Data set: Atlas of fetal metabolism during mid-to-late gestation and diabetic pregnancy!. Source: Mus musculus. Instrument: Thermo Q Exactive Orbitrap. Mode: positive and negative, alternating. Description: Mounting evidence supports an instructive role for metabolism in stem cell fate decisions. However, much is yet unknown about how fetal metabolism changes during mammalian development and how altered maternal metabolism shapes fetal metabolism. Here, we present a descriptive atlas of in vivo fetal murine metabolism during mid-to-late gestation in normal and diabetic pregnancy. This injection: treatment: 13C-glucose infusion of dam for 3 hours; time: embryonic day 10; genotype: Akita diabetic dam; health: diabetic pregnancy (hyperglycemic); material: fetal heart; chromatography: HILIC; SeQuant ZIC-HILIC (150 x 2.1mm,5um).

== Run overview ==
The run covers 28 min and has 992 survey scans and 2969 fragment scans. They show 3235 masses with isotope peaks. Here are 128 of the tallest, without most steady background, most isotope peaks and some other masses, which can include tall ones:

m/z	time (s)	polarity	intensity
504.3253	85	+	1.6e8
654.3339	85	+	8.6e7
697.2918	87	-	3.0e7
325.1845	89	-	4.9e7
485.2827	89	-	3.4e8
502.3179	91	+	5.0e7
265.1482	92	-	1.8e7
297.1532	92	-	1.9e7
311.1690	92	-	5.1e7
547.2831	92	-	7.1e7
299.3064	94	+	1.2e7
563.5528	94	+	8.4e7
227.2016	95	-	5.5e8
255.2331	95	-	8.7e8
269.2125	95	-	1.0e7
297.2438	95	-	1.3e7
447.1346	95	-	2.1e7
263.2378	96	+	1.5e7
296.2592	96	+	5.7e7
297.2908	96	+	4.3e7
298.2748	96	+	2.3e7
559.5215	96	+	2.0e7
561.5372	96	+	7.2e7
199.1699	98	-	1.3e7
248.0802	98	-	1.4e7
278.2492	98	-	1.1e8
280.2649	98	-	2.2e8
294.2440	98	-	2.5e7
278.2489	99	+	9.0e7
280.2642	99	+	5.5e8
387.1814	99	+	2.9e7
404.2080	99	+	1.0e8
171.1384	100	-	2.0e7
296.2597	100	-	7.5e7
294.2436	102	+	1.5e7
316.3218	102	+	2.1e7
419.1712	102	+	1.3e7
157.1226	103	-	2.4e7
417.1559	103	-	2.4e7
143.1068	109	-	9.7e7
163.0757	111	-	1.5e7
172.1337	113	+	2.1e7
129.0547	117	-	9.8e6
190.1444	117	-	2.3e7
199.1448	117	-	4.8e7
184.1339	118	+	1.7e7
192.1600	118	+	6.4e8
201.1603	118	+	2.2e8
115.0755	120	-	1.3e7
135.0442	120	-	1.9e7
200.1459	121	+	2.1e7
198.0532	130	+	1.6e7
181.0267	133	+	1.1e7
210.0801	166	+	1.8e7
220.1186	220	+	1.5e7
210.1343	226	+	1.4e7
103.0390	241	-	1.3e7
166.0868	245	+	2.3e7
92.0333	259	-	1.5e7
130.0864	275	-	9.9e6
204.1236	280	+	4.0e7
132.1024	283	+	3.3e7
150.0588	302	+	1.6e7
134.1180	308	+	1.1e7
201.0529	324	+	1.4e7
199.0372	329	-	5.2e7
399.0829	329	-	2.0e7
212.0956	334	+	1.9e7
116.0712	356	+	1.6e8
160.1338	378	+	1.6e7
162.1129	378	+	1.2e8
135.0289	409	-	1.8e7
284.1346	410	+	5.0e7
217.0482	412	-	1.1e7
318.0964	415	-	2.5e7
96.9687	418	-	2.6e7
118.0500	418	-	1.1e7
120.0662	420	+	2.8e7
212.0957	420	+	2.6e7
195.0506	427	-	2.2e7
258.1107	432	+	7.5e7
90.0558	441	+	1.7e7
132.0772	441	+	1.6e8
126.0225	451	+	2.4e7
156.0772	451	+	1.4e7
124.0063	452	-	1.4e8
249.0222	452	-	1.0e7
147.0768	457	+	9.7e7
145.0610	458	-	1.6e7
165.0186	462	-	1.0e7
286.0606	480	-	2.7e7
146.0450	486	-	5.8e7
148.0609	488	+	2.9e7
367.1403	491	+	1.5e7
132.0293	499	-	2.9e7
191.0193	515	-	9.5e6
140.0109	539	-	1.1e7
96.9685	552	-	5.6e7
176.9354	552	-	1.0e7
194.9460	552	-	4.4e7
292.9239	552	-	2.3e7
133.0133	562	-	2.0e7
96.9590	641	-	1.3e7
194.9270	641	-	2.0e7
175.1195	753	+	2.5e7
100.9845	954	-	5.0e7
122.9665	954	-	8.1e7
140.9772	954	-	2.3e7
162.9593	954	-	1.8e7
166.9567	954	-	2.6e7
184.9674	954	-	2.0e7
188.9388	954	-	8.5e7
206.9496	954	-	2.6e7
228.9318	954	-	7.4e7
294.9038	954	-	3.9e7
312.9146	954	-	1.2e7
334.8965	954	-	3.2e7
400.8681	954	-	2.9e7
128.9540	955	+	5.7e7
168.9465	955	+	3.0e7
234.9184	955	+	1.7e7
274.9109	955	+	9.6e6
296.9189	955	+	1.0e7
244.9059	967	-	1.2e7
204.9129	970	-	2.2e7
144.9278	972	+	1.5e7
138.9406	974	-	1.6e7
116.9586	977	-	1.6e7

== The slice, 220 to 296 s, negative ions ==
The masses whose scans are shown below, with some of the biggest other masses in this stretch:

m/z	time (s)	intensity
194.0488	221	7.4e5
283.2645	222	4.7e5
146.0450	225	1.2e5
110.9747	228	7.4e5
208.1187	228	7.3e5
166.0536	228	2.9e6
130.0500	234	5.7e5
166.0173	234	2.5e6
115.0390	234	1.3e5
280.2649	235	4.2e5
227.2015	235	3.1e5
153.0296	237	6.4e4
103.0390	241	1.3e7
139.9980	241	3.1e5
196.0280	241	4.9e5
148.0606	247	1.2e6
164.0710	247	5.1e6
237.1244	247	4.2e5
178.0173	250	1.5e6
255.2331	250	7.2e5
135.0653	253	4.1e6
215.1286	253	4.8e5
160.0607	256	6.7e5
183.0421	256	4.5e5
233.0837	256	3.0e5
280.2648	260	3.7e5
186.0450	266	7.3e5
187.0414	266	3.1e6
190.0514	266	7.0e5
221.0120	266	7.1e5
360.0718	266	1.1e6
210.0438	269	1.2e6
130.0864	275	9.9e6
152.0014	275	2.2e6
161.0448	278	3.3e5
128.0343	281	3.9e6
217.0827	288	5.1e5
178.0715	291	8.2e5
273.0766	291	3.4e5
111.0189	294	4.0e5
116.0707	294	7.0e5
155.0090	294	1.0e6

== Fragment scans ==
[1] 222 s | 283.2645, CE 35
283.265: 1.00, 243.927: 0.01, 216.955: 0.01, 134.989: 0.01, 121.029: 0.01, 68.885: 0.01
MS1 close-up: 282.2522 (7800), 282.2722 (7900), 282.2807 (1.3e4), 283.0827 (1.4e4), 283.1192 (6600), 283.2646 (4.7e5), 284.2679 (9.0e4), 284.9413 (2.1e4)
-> Ion formula probably C18H35O2-.

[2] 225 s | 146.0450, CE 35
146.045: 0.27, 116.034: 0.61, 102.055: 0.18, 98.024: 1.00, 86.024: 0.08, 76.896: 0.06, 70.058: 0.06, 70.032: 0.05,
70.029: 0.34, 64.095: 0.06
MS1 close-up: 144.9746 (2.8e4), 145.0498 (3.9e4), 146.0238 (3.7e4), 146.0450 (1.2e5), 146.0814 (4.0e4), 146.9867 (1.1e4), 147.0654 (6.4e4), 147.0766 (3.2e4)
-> Mass differences fit CH2O to 116.034, CO2 to 102.055. No formula scored well. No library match.

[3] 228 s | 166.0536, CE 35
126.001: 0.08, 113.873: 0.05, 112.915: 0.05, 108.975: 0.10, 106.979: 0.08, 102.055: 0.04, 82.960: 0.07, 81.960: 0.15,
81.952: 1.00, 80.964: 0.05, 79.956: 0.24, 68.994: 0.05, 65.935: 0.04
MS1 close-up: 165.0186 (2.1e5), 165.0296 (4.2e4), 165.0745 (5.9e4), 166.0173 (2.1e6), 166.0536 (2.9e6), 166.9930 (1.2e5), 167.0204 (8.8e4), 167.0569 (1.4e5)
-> Likely inorganic or metal-containing ion. Confidence 0.80.

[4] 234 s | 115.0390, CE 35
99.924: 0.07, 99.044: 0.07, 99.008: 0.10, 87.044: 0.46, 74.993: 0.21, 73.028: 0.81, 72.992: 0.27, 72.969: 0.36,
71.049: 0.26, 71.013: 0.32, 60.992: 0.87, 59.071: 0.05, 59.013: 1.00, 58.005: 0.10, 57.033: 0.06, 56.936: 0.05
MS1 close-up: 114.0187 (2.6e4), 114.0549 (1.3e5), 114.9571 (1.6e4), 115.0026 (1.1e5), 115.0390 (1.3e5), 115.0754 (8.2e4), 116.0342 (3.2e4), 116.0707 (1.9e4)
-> Mass differences fit CO to 87.044, C2H2O to 73.028. No formula scored well. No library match. The spectrum may be mixed.

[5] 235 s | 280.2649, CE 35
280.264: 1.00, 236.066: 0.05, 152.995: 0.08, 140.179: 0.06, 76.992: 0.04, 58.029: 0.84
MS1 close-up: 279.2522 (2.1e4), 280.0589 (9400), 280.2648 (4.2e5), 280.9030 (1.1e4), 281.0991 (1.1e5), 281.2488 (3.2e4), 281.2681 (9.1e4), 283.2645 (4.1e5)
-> Ion formula probably C18H34NO-.

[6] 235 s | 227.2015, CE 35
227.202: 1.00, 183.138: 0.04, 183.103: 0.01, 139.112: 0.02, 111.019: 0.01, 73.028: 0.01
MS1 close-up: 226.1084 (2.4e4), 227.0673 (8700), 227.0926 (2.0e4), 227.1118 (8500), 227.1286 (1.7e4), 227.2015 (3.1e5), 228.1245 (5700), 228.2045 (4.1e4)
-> Ion formula probably C14H27O2-.

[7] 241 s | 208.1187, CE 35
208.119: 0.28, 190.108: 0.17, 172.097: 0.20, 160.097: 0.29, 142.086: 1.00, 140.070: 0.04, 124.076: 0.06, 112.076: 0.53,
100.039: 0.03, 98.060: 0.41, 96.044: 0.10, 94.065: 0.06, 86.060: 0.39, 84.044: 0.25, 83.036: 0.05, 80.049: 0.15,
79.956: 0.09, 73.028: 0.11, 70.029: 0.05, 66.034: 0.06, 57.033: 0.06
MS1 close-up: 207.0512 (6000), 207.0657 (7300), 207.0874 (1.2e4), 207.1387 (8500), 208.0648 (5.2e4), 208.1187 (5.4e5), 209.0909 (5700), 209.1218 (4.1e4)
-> Ion formula C8H18NO5-; adduct and structure open.

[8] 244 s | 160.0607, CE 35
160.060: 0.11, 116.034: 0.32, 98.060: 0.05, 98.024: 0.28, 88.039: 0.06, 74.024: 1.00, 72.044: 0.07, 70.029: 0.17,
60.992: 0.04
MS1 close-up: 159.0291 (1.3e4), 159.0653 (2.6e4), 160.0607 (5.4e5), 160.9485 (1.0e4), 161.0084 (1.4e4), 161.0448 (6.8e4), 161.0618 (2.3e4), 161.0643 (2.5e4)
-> Ion formula C6H10NO4-; adduct and structure open.

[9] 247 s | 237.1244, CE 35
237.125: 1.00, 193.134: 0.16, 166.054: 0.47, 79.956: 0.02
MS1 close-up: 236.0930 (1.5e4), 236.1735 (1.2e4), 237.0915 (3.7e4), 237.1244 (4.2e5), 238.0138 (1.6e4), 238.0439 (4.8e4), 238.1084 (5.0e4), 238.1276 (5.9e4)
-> Ion formula probably C12H17N2O3-. This scan alone may not settle the call.

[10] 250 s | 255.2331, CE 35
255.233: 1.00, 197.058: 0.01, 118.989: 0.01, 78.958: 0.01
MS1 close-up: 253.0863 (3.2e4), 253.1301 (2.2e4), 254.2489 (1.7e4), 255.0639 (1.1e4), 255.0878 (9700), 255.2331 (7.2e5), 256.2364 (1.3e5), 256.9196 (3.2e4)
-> Ion formula probably C16H31O2-.

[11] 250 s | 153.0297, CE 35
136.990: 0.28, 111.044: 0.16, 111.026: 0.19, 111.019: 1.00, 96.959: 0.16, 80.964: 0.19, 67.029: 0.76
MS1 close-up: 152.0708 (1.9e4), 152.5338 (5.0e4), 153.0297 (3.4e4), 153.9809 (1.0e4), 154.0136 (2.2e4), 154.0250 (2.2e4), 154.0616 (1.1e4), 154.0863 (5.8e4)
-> Mass differences fit C2H2O to 111.019, C3H2O3 to 67.029. No formula scored well. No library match. The spectrum may be mixed.

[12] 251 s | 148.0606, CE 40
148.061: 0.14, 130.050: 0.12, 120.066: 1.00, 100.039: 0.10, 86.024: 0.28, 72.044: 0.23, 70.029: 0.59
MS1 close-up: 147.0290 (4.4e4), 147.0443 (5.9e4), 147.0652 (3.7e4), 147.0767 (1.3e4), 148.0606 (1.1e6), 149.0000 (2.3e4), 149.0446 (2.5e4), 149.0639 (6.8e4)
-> Mass differences fit H2O to 130.050, CO to 120.066. No formula scored well. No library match.

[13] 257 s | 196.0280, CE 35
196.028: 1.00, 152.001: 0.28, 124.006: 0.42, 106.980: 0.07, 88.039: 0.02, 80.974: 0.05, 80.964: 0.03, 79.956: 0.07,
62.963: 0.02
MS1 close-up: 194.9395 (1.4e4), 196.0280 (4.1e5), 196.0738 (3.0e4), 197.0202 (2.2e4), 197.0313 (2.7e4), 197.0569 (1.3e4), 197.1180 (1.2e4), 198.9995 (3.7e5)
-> Ion formula C5H10NO5S-; adduct and structure open.

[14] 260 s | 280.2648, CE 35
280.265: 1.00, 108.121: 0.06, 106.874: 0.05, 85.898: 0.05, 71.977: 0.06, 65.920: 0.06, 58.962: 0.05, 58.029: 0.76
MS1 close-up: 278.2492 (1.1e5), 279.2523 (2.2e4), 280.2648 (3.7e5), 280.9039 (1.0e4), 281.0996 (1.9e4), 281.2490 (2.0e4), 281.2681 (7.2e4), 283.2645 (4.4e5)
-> Ion formula probably C18H34NO-.

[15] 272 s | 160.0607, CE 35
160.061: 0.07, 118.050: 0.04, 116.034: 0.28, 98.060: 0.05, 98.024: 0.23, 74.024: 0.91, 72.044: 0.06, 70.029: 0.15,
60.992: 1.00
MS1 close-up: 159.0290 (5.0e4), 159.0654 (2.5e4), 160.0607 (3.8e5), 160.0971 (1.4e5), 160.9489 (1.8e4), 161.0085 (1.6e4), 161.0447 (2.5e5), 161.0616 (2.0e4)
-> Likely N-acetyl-threonine, CC(=O)NC(C(=O)O)C(C)O (C6H11NO4, [M-H]-).

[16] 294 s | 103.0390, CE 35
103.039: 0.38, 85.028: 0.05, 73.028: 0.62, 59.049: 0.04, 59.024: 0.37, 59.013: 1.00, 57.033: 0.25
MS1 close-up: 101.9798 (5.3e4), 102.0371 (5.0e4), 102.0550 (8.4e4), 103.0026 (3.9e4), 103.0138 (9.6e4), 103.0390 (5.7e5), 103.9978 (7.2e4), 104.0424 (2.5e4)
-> Mass differences fit CH2O to 73.028, CH2O2 to 57.033. No formula scored well. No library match.

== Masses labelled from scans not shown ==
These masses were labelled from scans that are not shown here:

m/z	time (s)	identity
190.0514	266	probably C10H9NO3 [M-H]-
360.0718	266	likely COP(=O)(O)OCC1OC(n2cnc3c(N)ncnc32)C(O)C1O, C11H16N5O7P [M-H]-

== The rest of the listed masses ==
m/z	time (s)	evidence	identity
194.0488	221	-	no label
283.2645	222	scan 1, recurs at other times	tentatively C18H35O2- (perhaps background, or a peak's tail)
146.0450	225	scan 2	no label
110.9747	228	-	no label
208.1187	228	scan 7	probably C8H18NO5-
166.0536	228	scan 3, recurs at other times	probably an inorganic or metal-containing ion (perhaps background, or a peak's tail)
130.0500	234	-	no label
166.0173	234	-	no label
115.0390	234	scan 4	no label
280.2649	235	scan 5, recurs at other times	tentatively C18H34NO- (perhaps background, or a peak's tail)
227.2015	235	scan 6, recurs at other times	tentatively C14H27O2- (perhaps background, or a peak's tail)
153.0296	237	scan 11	no label
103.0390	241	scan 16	no label
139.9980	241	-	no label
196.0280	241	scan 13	probably C5H10NO5S-
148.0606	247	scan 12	no label
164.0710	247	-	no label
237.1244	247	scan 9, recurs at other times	tentatively C12H17N2O3- (perhaps background, or a peak's tail)
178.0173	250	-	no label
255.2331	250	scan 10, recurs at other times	tentatively C16H31O2- (perhaps background, or a peak's tail)
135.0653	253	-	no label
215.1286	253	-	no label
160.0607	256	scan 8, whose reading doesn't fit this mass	no label
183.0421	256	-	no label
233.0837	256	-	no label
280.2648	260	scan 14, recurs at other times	tentatively C18H34NO- (perhaps background, or a peak's tail)
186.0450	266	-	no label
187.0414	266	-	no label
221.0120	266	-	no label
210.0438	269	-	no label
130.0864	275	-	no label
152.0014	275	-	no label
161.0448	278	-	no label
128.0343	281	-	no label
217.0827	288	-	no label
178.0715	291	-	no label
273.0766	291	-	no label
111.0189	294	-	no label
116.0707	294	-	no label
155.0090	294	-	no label